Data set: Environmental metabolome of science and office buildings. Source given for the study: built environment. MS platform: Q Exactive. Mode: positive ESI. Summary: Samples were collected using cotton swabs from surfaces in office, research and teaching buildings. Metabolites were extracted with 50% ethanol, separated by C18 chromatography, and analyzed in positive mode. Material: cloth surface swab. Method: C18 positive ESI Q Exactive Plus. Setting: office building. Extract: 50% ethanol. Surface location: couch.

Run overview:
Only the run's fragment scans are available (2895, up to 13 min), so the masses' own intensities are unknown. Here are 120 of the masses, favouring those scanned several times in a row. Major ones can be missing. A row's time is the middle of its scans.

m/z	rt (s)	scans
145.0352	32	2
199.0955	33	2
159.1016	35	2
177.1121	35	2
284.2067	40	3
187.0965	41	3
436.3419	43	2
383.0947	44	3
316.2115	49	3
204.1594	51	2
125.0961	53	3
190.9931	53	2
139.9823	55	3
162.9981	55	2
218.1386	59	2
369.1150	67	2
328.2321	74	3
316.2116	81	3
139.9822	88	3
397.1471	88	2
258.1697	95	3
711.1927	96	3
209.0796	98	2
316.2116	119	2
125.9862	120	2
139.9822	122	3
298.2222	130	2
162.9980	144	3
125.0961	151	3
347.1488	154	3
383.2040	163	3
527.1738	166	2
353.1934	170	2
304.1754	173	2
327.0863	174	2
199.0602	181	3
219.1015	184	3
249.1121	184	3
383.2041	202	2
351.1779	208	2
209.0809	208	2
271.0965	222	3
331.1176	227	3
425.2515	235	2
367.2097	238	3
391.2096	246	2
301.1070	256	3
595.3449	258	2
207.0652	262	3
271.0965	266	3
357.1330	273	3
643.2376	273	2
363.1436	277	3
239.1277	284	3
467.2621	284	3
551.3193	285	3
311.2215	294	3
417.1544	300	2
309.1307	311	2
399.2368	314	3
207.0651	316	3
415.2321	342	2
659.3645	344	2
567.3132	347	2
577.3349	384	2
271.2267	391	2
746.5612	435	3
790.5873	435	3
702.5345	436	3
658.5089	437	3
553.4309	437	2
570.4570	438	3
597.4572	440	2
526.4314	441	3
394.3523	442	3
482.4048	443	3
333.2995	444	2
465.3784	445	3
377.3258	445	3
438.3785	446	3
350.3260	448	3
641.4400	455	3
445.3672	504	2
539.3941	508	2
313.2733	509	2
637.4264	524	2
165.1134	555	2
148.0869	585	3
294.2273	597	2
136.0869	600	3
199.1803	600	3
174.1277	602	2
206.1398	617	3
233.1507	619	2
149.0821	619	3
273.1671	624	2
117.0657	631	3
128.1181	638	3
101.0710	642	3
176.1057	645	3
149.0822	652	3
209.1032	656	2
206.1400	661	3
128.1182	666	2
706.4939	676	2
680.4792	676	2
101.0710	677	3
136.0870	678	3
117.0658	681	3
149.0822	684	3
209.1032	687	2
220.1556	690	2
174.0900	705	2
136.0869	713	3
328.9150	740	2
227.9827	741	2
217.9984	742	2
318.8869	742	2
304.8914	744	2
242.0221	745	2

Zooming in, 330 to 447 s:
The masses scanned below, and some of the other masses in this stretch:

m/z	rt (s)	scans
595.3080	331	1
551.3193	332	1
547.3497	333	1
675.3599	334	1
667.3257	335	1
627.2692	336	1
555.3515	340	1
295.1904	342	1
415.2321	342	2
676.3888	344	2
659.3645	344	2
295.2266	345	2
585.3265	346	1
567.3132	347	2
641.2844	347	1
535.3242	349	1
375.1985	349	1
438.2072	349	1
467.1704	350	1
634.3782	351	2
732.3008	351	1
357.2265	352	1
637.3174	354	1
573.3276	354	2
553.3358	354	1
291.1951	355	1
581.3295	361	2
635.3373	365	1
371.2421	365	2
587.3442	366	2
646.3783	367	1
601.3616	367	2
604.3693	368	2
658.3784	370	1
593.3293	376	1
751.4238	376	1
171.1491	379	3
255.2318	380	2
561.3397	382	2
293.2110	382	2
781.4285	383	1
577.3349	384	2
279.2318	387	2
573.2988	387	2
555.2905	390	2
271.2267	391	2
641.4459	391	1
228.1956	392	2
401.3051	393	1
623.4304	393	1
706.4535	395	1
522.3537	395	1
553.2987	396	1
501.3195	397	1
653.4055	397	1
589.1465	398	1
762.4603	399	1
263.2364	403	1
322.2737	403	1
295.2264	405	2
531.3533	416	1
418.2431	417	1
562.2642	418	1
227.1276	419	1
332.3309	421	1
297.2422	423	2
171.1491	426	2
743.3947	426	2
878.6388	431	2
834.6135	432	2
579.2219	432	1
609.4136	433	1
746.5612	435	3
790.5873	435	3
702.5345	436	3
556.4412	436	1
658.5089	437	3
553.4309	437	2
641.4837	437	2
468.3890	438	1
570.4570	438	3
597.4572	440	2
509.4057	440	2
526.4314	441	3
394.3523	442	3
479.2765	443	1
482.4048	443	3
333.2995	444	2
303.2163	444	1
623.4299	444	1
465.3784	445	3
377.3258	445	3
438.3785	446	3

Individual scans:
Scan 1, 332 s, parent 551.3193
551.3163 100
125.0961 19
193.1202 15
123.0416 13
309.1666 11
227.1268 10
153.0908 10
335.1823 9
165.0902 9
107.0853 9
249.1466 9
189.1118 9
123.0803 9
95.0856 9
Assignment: The ion is C28H48NaO9+. This ion alone may not settle the call.
Assigned peaks: 95.0856 C7H11+; 107.0853 C8H11+; 123.0416 C5H8NaO2+; 123.0803 C8H11O+; 153.0908 C9H13O2+; 165.0902 C10H13O2+; 189.1118 C9H17O4+; 193.1202 C10H18NaO2+; 227.1268 C12H19O4+; 249.1466 C13H22NaO3+; 309.1666 C15H26NaO5+; 335.1823 C17H28NaO5+; 551.3163 precursor

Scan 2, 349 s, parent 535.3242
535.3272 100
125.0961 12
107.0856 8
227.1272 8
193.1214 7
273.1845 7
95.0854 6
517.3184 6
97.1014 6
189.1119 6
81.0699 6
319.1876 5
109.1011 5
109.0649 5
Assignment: Candidate ion formulas, none certain: C28H48NaO8+, score 0.26; C30H47O8+, score 0.10. Low-mass fragments fit 109.1011 C8H13+, 109.0649 C7H9O+, 107.0856 C8H11+, 97.1014 C7H13+, 95.0854 C7H11+, 81.0699 C6H9+.

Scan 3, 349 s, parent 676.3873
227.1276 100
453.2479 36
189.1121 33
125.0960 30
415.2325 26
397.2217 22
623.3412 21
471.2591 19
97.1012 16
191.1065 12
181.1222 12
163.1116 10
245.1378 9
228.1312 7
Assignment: Candidate ion formulas, none certain: C33H58NO13+, score 0.16. Low-mass fragments fit 163.1116 C11H15O+, 97.1012 C7H13+.

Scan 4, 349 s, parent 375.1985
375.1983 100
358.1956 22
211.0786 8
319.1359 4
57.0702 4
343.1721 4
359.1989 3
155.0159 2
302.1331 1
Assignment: C22H31O3S+; most likely C22H30O3S as [M+H]+. No structure assigned. Likely class: Benzene and substituted derivatives.
Assigned peaks: 57.0702 C4H9+; 155.0159 C7H7O2S+; 211.0786 C11H15O2S+; 319.1359 C18H23O3S+ loss of C4H8; 343.1721 C21H27O2S+ loss of CH4O; 358.1956 C22H30O2S+•; 375.1983 precursor
Possible structures for C22H30O3S [M+H]+ (probability): Cc1cc(O)c(C(C)(C)C)cc1S(=O)c1cc(C(C)(C)C)c(O)cc1C, p=0.36; Cc1cc(S(=O)c2cc(C)c(O)c(C(C)(C)C)c2)cc(C(C)(C)C)c1O, p=0.18; none of these, p=0.46

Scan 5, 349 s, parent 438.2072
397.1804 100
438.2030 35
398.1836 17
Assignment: Candidate ion formulas, none certain: C17H32N3O10+, score 0.12; C29H28NO3+, score 0.10.

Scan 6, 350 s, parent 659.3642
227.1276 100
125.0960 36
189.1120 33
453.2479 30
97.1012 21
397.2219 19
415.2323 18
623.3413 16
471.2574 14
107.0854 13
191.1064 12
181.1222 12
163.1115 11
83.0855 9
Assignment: Candidate ion formulas, none certain: C33H55O13+, score 0.65. Top candidate: [M+H]+ of C33H54O13. If C33H55O13+: peaks explained: 623.3413 C33H51O11+, 471.2574 C24H39O9+, 453.2479 C24H37O8+, 415.2323 C21H35O8+, 397.2219 C21H33O7+, 227.1276 C12H19O4+, 191.1064 C12H15O2+, 189.1120 C9H17O4+, 181.1222 C11H17O2+, 163.1115 C11H15O+, 107.0854 C8H11+, 97.1012 C7H13+, 83.0855 C6H11+. Neutral losses: 2 H2O to 623.3413.

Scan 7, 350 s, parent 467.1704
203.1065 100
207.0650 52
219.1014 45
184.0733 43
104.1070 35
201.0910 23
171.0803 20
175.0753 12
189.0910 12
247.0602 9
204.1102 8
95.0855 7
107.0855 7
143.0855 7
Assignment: Low-mass fragments fit 143.0855 C11H11+, 107.0855 C8H11+, 104.1070 C5H14NO+, 95.0855 C7H11+.

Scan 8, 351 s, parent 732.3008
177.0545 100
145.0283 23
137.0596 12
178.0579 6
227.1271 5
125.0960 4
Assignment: [M+NH4]+ of C40H42O12; best candidate, uncertain: COc1cc(C=CC(=O)OCC(Cc2ccc(O)c(OC)c2)C(COC(=O)C=Cc2ccc(O)c(OC)c2)Cc2ccc(O)c(OC)c2)ccc1O. Likely class: Dibenzylbutane lignans.
Assigned peaks: 137.0596 C8H9O2+; 145.0283 C9H5O2+; 177.0545 C10H9O3+; 227.1271 C12H19O4+
Possible structures for C40H42O12 [M+NH4]+ (probability): COc1cc(C=CC(=O)OCC(Cc2ccc(O)c(OC)c2)C(COC(=O)C=Cc2ccc(O)c(OC)c2)Cc2ccc(O)c(OC)c2)ccc1O, p=0.62; COc1ccc(C=CC(=O)OCC(Cc2ccc(O)c(OC)c2)C(COC(=O)C=Cc2ccc(O)c(OC)c2)Cc2ccc(O)c(OC)c2)cc1O, p=0.07; none of these, p=0.31

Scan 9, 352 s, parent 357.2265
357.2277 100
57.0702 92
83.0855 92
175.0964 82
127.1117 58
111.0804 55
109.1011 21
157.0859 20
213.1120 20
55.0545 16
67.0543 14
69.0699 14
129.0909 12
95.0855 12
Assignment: Tentative composition C19H33O6+.
Assigned peaks: 55.0545 C4H7+; 57.0702 C4H9+; 67.0543 C5H7+; 69.0699 C5H9+; 83.0855 C6H11+; 95.0855 C7H11+; 109.1011 C8H13+; 111.0804 C7H11O+; 127.1117 C8H15O+; 129.0909 C7H13O2+; 157.0859 C8H13O3+; 175.0964 C8H15O4+; 213.1120 C11H17O4+; 357.2277 precursor

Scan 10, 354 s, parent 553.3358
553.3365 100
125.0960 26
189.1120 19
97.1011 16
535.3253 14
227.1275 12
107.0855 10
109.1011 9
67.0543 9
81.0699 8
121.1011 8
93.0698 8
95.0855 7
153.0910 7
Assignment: Precursor ion composition C30H49O9+; no structure assigned.
Assigned peaks: 67.0543 C5H7+; 81.0699 C6H9+; 93.0698 C7H9+; 95.0855 C7H11+; 97.1011 C7H13+; 107.0855 C8H11+; 109.1011 C8H13+; 153.0910 C9H13O2+; 189.1120 C9H17O4+; 227.1275 C12H19O4+; 535.3253 C30H47O8+ loss of H2O; 553.3365 precursor

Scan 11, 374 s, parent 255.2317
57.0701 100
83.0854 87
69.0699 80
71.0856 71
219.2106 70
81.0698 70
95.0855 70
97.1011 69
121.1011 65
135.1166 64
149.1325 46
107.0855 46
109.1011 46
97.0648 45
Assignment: The ion is C16H31O2+. Likely class: Fatty Acyls.
Assigned peaks: 57.0701 C4H9+; 69.0699 C5H9+; 71.0856 C5H11+; 81.0698 C6H9+; 83.0854 C6H11+; 95.0855 C7H11+; 97.0648 C6H9O+; 97.1011 C7H13+; 107.0855 C8H11+; 109.1011 C8H13+; 135.1166 C10H15+; 219.2106 C16H27+ loss of 2 H2O

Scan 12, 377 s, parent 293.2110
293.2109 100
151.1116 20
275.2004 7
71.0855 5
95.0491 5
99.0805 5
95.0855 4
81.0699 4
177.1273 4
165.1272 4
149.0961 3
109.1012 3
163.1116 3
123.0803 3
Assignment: The ion is C18H29O3+.
Assigned peaks: 71.0855 C5H11+; 81.0699 C6H9+; 95.0491 C6H7O+; 95.0855 C7H11+; 99.0805 C6H11O+; 109.1012 C8H13+; 123.0803 C8H11O+; 149.0961 C10H13O+; 151.1116 C10H15O+; 163.1116 C11H15O+; 165.1272 C11H17O+; 177.1273 C12H17O+; 275.2004 C18H27O2+ loss of H2O; 293.2109 precursor

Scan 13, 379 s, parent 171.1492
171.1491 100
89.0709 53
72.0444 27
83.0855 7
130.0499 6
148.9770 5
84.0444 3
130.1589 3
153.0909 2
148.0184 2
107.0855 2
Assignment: C9H19N2O+; most likely C9H18N2O as [M+H]+. No structure assigned.
Assigned peaks: 72.0444 C3H6NO+ loss of C6H13N; 83.0855 C6H11+ loss of C3H8N2O; 84.0444 C4H6NO+ loss of C5H13N; 89.0709 C3H9N2O+ loss of C6H10; 107.0855 C8H11+; 171.1491 precursor
Possible structures for C9H18N2O [M+H]+ (probability): 3-Cyclohexyl-1,1-dimethylurea, CN(C)C(=O)NC1CCCCC1, p=0.14; none of these, p=0.86

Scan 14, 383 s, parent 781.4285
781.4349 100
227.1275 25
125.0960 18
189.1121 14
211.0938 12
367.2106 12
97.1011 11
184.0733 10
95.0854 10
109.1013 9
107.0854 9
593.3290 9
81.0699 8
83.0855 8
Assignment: Low-mass fragments fit 109.1013 C8H13+, 107.0854 C8H11+, 97.1011 C7H13+, 95.0854 C7H11+, 83.0855 C6H11+, 81.0699 C6H9+.

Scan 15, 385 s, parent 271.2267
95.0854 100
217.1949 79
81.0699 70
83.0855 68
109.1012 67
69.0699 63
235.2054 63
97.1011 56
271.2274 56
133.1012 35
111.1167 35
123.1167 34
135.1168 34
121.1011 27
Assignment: Level 3: related to the [M+H-H2O]+ ion of 8-hydroxy-8-(3-octyloxiran-2-yl)octanoic acid, CCCCCCCCC1OC1C(O)CCCCCCC(=O)O, with -C2H2 (-26.0157 Da). (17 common, 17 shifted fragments) Ion formula C16H31O3+. Treat the relationship as a lead only.
Assigned peaks: 69.0699 C5H9+; 81.0699 C6H9+; 83.0855 C6H11+; 95.0854 C7H11+; 97.1011 C7H13+; 109.1012 C8H13+; 111.1167 C8H15+; 123.1167 C9H15+; 133.1012 C10H13+; 135.1168 C10H15+; 217.1949 C16H25+ loss of 3 H2O; 235.2054 C16H27O+ loss of 2 H2O; 271.2274 precursor

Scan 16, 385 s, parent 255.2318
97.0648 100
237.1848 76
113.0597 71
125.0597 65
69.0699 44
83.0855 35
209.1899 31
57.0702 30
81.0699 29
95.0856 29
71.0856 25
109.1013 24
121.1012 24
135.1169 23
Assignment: The ion is C16H31O2+.
Assigned peaks: 57.0702 C4H9+; 69.0699 C5H9+; 71.0856 C5H11+; 81.0699 C6H9+; 83.0855 C6H11+; 95.0856 C7H11+; 97.0648 C6H9O+; 109.1013 C8H13+; 113.0597 C6H9O2+; 135.1169 C10H15+; 209.1899 C14H25O+ loss of C2H6O

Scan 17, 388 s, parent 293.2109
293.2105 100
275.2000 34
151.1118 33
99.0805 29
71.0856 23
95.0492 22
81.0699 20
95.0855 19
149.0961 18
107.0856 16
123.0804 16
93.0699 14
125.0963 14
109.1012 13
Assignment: The ion is C18H29O3+.
Assigned peaks: 71.0856 C5H11+; 81.0699 C6H9+; 93.0699 C7H9+; 95.0492 C6H7O+; 95.0855 C7H11+; 99.0805 C6H11O+; 107.0856 C8H11+; 109.1012 C8H13+; 123.0804 C8H11O+; 149.0961 C10H13O+; 151.1118 C10H15O+; 275.2000 C18H27O2+ loss of H2O; 293.2105 precursor

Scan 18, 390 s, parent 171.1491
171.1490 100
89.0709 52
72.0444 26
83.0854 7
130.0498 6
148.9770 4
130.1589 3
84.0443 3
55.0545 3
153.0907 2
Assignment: C9H19N2O+; most likely C9H18N2O as [M+H]+. No structure assigned.
Assigned peaks: 55.0545 C4H7+; 72.0444 C3H6NO+ loss of C6H13N; 83.0854 C6H11+ loss of C3H8N2O; 84.0443 C4H6NO+ loss of C5H13N; 89.0709 C3H9N2O+ loss of C6H10; 171.1490 precursor
Possible structures for C9H18N2O [M+H]+ (probability): 3-Cyclohexyl-1,1-dimethylurea, CN(C)C(=O)NC1CCCCC1, p=0.14; none of these, p=0.86

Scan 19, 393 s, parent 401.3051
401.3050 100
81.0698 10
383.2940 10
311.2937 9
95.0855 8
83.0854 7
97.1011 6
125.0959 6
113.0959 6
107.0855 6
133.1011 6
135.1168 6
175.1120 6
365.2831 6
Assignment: Tentative composition C26H41O3+.
Assigned peaks: 81.0698 C6H9+; 83.0854 C6H11+; 95.0855 C7H11+; 97.1011 C7H13+; 107.0855 C8H11+; 113.0959 C7H13O+; 133.1011 C10H13+; 135.1168 C10H15+; 175.1120 C12H15O+; 365.2831 C26H37O+ loss of 2 H2O; 383.2940 C26H39O2+ loss of H2O; 401.3050 precursor
Possible structures for C26H40O3 [M+H]+ (probability): Inecalcitol, CC(CC#CC(C)(C)O)C1CCC2C(=CC=C3CC(O)CC(O)C3)CCCC21C, p=0.21; CCC(=O)CCC(C)C1CCC2C3C(=O)C=C4CC(O)CCC4(C)C3CCC12C (in silico), p=0.05; CC(=O)C(C)CC(C)C1CCC2C3C(=O)CC4CC(=O)CCC4(C)C3CCC12C, p=0.05; CC=C1C(=O)C2C(CCC3(C)C(C(C)CCC=O)CCC23)C2(C)CCC(O)CC12, p=0.04; none of these, p=0.65

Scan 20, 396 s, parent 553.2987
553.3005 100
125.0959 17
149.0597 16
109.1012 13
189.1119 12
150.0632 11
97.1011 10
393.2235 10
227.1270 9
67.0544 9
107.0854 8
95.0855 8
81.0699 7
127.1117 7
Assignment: C24H50NaO10S+; most likely C24H50O10S as [M+Na]+. No structure assigned. This ion alone may not settle the call.
Assigned peaks: 67.0544 C5H7+; 81.0699 C6H9+; 95.0855 C7H11+; 97.1011 C7H13+; 107.0854 C8H11+; 109.1012 C8H13+; 127.1117 C8H15O+; 149.0597 C9H9O2+; 189.1119 C9H17O4+; 227.1270 C12H19O4+; 553.3005 precursor

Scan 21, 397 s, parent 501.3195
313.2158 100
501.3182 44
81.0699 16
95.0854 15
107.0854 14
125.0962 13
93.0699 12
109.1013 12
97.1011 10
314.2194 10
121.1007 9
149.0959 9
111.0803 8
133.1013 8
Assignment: The ion is C30H45O6+.
Assigned peaks: 81.0699 C6H9+; 93.0699 C7H9+; 95.0854 C7H11+; 97.1011 C7H13+; 107.0854 C8H11+; 109.1013 C8H13+; 111.0803 C7H11O+; 133.1013 C10H13+; 149.0959 C10H13O+; 313.2158 C21H29O2+; 501.3182 precursor

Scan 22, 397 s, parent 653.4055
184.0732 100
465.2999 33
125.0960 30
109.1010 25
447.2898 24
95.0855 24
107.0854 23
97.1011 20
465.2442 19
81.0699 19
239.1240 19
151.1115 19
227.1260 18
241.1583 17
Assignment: Candidate ion formulas, none certain: C40H53N4O4+, score 0.21. Low-mass fragments fit 151.1115 C10H15O+, 109.1010 C8H13+, 107.0854 C8H11+, 97.1011 C7H13+, 95.0855 C7H11+, 81.0699 C6H9+.

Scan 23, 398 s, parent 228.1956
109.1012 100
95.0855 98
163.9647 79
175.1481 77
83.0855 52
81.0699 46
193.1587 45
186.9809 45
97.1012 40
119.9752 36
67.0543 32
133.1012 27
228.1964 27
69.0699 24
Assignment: The ion is C13H26NO2+.
Assigned peaks: 67.0543 C5H7+; 69.0699 C5H9+; 81.0699 C6H9+; 83.0855 C6H11+; 95.0855 C7H11+; 97.1012 C7H13+; 109.1012 C8H13+; 133.1012 C10H13+; 175.1481 C13H19+ loss of 2 H2O + NH3; 193.1587 C13H21O+ loss of H2O + NH3; 228.1964 precursor

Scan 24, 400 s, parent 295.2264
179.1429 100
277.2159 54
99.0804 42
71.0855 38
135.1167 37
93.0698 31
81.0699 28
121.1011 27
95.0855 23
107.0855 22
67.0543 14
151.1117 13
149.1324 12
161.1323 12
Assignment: C18H31O3+; most likely C18H30O3 as [M+H]+. No structure assigned.
Assigned peaks: 67.0543 C5H7+; 71.0855 C5H11+; 81.0699 C6H9+; 93.0698 C7H9+; 95.0855 C7H11+; 99.0804 C6H11O+; 107.0855 C8H11+; 135.1167 C10H15+; 149.1324 C11H17+; 151.1117 C10H15O+; 161.1323 C12H17+; 179.1429 C12H19O+; 277.2159 C18H29O2+ loss of H2O

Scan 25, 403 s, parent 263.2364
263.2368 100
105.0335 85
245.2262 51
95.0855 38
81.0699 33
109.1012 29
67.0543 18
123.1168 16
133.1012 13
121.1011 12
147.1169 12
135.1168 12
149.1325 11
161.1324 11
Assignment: The ion is C18H31O+. Likely class: Fatty Acyls.
Assigned peaks: 67.0543 C5H7+; 81.0699 C6H9+; 95.0855 C7H11+; 109.1012 C8H13+; 123.1168 C9H15+; 133.1012 C10H13+; 135.1168 C10H15+; 147.1169 C11H15+; 149.1325 C11H17+; 161.1324 C12H17+; 245.2262 C18H29+ loss of H2O; 263.2368 precursor

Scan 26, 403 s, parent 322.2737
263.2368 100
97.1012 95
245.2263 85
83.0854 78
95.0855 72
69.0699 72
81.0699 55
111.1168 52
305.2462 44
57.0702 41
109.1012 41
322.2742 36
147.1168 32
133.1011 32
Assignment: The ion is C20H36NO2+.
Assigned peaks: 57.0702 C4H9+; 69.0699 C5H9+; 81.0699 C6H9+; 83.0854 C6H11+; 95.0855 C7H11+; 97.1012 C7H13+; 109.1012 C8H13+; 111.1168 C8H15+; 133.1011 C10H13+; 147.1168 C11H15+; 245.2263 C18H29+ loss of C2H7NO2; 263.2368 C18H31O+ loss of C2H5NO; 305.2462 C20H33O2+ loss of NH3; 322.2742 precursor

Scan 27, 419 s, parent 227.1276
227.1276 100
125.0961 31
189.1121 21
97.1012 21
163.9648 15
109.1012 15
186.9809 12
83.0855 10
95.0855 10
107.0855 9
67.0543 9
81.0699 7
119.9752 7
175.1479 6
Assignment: The ion is C12H19O4+. Possibly formed in the source.
Assigned peaks: 67.0543 C5H7+; 81.0699 C6H9+; 83.0855 C6H11+; 95.0855 C7H11+; 97.1012 C7H13+; 107.0855 C8H11+; 109.1012 C8H13+; 189.1121 C9H17O4+ loss of C3H2; 227.1276 precursor

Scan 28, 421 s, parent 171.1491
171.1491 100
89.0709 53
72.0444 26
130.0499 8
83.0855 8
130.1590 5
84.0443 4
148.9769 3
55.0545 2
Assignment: C9H19N2O+; most likely C9H18N2O as [M+H]+. No structure assigned.
Assigned peaks: 55.0545 C4H7+; 72.0444 C3H6NO+ loss of C6H13N; 83.0855 C6H11+ loss of C3H8N2O; 84.0443 C4H6NO+ loss of C5H13N; 89.0709 C3H9N2O+ loss of C6H10; 171.1491 precursor
Possible structures for C9H18N2O [M+H]+ (probability): 3-Cyclohexyl-1,1-dimethylurea, CN(C)C(=O)NC1CCCCC1, p=0.14; none of these, p=0.86

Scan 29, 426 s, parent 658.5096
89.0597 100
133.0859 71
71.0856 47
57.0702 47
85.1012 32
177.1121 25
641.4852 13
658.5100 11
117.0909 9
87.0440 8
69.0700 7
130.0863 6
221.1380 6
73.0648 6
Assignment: The ion is C33H72NO11+. Likely class: Organooxygen compounds.
Assigned peaks: 57.0702 C4H9+; 69.0700 C5H9+; 71.0856 C5H11+; 73.0648 C4H9O+; 85.1012 C6H13+; 87.0440 C4H7O2+; 89.0597 C4H9O2+; 117.0909 C6H13O2+; 133.0859 C6H13O3+; 177.1121 C8H17O4+; 221.1380 C10H21O5+; 641.4852 C33H69O11+ loss of NH3; 658.5100 precursor

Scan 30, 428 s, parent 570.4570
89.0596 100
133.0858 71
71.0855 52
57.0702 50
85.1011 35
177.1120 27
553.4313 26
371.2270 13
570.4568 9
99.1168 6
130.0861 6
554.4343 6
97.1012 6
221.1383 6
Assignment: The ion is C29H64NO9+. Likely class: Organooxygen compounds.
Assigned peaks: 57.0702 C4H9+; 71.0855 C5H11+; 85.1011 C6H13+; 89.0596 C4H9O2+; 97.1012 C7H13+; 99.1168 C7H15+; 133.0858 C6H13O3+; 177.1120 C8H17O4+; 221.1383 C10H21O5+; 371.2270 C16H35O9+; 553.4313 C29H61O9+ loss of NH3; 570.4568 precursor

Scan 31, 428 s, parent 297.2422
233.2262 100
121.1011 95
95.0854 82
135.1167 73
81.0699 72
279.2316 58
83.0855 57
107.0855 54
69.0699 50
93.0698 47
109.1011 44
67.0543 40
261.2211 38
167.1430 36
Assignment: The ion is C18H33O3+.
Assigned peaks: 67.0543 C5H7+; 69.0699 C5H9+; 81.0699 C6H9+; 83.0855 C6H11+; 93.0698 C7H9+; 95.0854 C7H11+; 107.0855 C8H11+; 109.1011 C8H13+; 135.1167 C10H15+; 167.1430 C11H19O+; 233.2262 C17H29+ loss of CH2O2 + H2O; 261.2211 C18H29O+ loss of 2 H2O; 279.2316 C18H31O2+ loss of H2O

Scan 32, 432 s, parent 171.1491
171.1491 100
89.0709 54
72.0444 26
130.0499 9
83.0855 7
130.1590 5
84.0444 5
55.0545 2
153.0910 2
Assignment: C9H19N2O+; most likely C9H18N2O as [M+H]+. No structure assigned.
Assigned peaks: 55.0545 C4H7+; 72.0444 C3H6NO+ loss of C6H13N; 83.0855 C6H11+ loss of C3H8N2O; 84.0444 C4H6NO+ loss of C5H13N; 89.0709 C3H9N2O+ loss of C6H10; 171.1491 precursor
Possible structures for C9H18N2O [M+H]+ (probability): 3-Cyclohexyl-1,1-dimethylurea, CN(C)C(=O)NC1CCCCC1, p=0.14; none of these, p=0.86

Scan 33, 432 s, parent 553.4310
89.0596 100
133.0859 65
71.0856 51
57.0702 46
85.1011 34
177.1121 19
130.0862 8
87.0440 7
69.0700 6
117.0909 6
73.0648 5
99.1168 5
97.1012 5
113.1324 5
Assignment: C29H61O9+; most likely C29H60O9 as [M+H]+. No structure assigned. Likely class: Organooxygen compounds.
Assigned peaks: 57.0702 C4H9+; 69.0700 C5H9+; 71.0856 C5H11+; 73.0648 C4H9O+; 85.1011 C6H13+; 87.0440 C4H7O2+; 89.0596 C4H9O2+; 97.1012 C7H13+; 99.1168 C7H15+; 113.1324 C8H17+; 117.0909 C6H13O2+; 133.0859 C6H13O3+; 177.1121 C8H17O4+
Possible structures for C29H60O9 [M+H]+ (probability): CCCCCCCCCCCCCOCCOCCOCCOCCOCCOCCOCCOCCO, p=0.27; CCCCCCC(C)CCCCCOCCOCCOCCOCCOCCOCCOCCOCCO (in silico), p=0.03; none of these, p=0.70

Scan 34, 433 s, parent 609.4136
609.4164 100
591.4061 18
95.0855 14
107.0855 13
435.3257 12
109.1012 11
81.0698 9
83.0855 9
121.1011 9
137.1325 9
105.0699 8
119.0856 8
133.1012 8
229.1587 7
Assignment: Tentative composition C38H57O6+.
Assigned peaks: 81.0698 C6H9+; 83.0855 C6H11+; 95.0855 C7H11+; 105.0699 C8H9+; 107.0855 C8H11+; 109.1012 C8H13+; 119.0856 C9H11+; 133.1012 C10H13+; 137.1325 C10H17+; 229.1587 C16H21O+; 435.3257 C30H43O2+; 591.4061 C38H55O5+ loss of H2O; 609.4164 precursor

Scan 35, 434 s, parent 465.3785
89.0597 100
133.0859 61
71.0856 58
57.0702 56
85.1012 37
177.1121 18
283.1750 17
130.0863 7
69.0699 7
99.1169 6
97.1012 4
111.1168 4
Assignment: C25H53O7+; most likely C25H52O7 as [M+H]+. No structure assigned. Likely class: Organooxygen compounds.
Assigned peaks: 57.0702 C4H9+; 69.0699 C5H9+; 71.0856 C5H11+; 85.1012 C6H13+; 97.1012 C7H13+; 99.1169 C7H15+; 111.1168 C8H15+; 283.1750 C12H27O7+

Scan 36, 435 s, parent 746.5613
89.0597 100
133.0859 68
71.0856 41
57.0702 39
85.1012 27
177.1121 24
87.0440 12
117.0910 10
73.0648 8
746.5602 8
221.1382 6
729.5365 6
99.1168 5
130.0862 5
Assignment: C37H80NO13+; most likely C37H76O13 as [M+NH4]+. No structure assigned. Likely class: Organooxygen compounds.
Assigned peaks: 57.0702 C4H9+; 71.0856 C5H11+; 73.0648 C4H9O+; 85.1012 C6H13+; 87.0440 C4H7O2+; 89.0597 C4H9O2+; 99.1168 C7H15+; 117.0910 C6H13O2+; 133.0859 C6H13O3+; 177.1121 C8H17O4+; 221.1382 C10H21O5+; 729.5365 C37H77O13+ loss of NH3; 746.5602 precursor

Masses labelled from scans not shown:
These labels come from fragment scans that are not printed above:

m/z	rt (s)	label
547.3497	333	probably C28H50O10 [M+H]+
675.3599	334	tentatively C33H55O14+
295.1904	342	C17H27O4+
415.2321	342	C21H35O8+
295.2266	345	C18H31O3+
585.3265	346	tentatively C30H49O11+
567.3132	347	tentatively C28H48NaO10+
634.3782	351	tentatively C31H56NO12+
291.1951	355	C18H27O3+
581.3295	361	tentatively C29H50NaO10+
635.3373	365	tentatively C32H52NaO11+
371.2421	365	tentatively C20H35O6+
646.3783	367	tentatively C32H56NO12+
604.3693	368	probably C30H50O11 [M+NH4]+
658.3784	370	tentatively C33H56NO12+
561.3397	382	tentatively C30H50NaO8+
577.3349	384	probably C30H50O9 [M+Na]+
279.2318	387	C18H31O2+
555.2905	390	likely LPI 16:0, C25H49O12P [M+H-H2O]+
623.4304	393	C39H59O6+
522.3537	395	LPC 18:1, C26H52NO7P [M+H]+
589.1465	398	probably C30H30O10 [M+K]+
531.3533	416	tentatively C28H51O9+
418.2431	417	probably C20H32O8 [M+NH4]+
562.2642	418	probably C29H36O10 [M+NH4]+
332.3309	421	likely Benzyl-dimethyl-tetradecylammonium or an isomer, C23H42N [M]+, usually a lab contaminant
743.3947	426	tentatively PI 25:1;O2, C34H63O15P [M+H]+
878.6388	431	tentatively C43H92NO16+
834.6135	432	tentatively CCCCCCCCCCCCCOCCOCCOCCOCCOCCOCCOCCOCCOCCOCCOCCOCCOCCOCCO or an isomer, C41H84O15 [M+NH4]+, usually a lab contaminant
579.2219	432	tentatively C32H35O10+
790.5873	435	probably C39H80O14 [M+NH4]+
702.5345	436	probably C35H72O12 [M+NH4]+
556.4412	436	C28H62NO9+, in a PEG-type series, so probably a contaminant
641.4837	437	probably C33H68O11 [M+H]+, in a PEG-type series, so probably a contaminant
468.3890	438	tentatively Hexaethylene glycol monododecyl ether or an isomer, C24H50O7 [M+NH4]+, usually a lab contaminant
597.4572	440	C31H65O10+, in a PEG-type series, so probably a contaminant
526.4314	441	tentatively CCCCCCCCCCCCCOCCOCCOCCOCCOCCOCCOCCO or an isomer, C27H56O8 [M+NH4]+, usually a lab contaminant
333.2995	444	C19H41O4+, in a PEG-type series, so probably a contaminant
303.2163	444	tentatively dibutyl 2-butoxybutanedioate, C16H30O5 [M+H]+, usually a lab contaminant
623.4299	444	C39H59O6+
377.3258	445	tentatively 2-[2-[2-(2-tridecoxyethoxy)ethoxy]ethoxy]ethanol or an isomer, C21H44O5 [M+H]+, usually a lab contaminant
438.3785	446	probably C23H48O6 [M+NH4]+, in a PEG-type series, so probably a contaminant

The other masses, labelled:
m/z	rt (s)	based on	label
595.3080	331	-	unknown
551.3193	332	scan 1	probably C28H48NaO9+
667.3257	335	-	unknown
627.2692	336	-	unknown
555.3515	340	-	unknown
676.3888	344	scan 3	unknown
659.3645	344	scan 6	unknown
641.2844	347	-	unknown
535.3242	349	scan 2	unknown
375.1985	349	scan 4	probably C22H30O3S [M+H]+
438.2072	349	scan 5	unknown
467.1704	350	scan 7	unknown
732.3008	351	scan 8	tentatively COc1cc(C=CC(=O)OCC(Cc2ccc(O)c(OC)c2)C(COC(=O)C=Cc2ccc(O)c(OC)c2)Cc2ccc(O)c(OC)c2)ccc1O, C40H42O12 [M+NH4]+
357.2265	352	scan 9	tentatively C19H33O6+
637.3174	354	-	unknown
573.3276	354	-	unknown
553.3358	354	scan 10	C30H49O9+
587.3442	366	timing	probably [M+H]+ of the molecule that gives 604.3693 (C30H50O11)
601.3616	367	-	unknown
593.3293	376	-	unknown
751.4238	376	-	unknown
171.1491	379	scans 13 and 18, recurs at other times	probably C9H18N2O [M+H]+ (perhaps background, or a peak's tail)
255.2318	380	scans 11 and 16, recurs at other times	C16H31O2+ (perhaps background, or a peak's tail)
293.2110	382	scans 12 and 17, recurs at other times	C18H29O3+ (perhaps background, or a peak's tail)
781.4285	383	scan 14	unknown
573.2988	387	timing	probably [M+H]+ of the molecule that gives 555.2905 (likely LPI 16:0)
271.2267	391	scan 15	C16H31O3+
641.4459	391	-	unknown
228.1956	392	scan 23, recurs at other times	C13H26NO2+ (perhaps background, or a peak's tail)
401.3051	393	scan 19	tentatively C26H41O3+
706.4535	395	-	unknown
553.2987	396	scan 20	probably C24H50O10S [M+Na]+
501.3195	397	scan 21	C30H45O6+
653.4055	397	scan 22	unknown
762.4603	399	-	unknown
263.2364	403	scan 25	C18H31O+
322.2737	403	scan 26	C20H36NO2+
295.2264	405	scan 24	probably C18H30O3 [M+H]+
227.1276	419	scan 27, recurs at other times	C12H19O4+ (perhaps background, or a peak's tail)
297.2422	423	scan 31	C18H33O3+
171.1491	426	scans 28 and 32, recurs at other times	probably C9H18N2O [M+H]+ (perhaps background, or a peak's tail)
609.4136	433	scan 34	tentatively C38H57O6+
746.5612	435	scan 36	probably C37H76O13 [M+NH4]+
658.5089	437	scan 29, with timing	probably [M+NH4]+ of the molecule that gives 641.4837 (C33H68O11), in a PEG-type series, so probably a contaminant
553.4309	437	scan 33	probably C29H60O9 [M+H]+, in a PEG-type series, so probably a contaminant
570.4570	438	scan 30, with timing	probably [M+NH4]+ of the molecule that gives 553.4309 (C29H60O9), in a PEG-type series, so probably a contaminant
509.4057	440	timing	probably [M+H]+ of the molecule that gives 526.4314 (tentatively CCCCCCCCCCCCCOCCOCCOCCOCCOCCOCCOCCO or an isomer), usually a lab contaminant
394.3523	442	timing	probably [M+NH4]+ of the molecule that gives 377.3258 (C21H44O5), usually a lab contaminant
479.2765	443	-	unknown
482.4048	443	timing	probably [M+NH4]+ of the molecule that gives 465.3784 (C25H52O7), in a PEG-type series, so probably a contaminant
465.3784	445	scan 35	probably C25H52O7 [M+H]+, in a PEG-type series, so probably a contaminant

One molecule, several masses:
- At 368 s, 2 masses probably come from one molecule, C30H50O11: 604.3693 [M+NH4]+ and 587.3442 [M+H]+.
- At 390 s, 2 masses probably come from one molecule, likely LPI 16:0 (C25H49O12P): 555.2905 [M+H-H2O]+ and 573.2988 [M+H]+.
- At 437 s, 2 masses probably come from one molecule, C29H60O9, in a PEG-type series, so probably a contaminant: 553.4309 [M+H]+ and 570.4570 [M+NH4]+.
- At 437 s, 2 masses probably come from one molecule, C33H68O11, in a PEG-type series, so probably a contaminant: 641.4837 [M+H]+ and 658.5089 [M+NH4]+.
- At 441 s, 2 masses probably come from one molecule, tentatively CCCCCCCCCCCCCOCCOCCOCCOCCOCCOCCOCCO or an isomer (C27H56O8), usually a lab contaminant: 526.4314 [M+NH4]+ and 509.4057 [M+H]+.
- At 445 s, 2 masses probably come from one molecule, C25H52O7, in a PEG-type series, so probably a contaminant: 465.3784 [M+H]+ and 482.4048 [M+NH4]+.
- At 445 s, 2 masses probably come from one molecule, tentatively 2-[2-[2-(2-tridecoxyethoxy)ethoxy]ethoxy]ethanol or an isomer (C21H44O5), usually a lab contaminant: 377.3258 [M+H]+ and 394.3523 [M+NH4]+.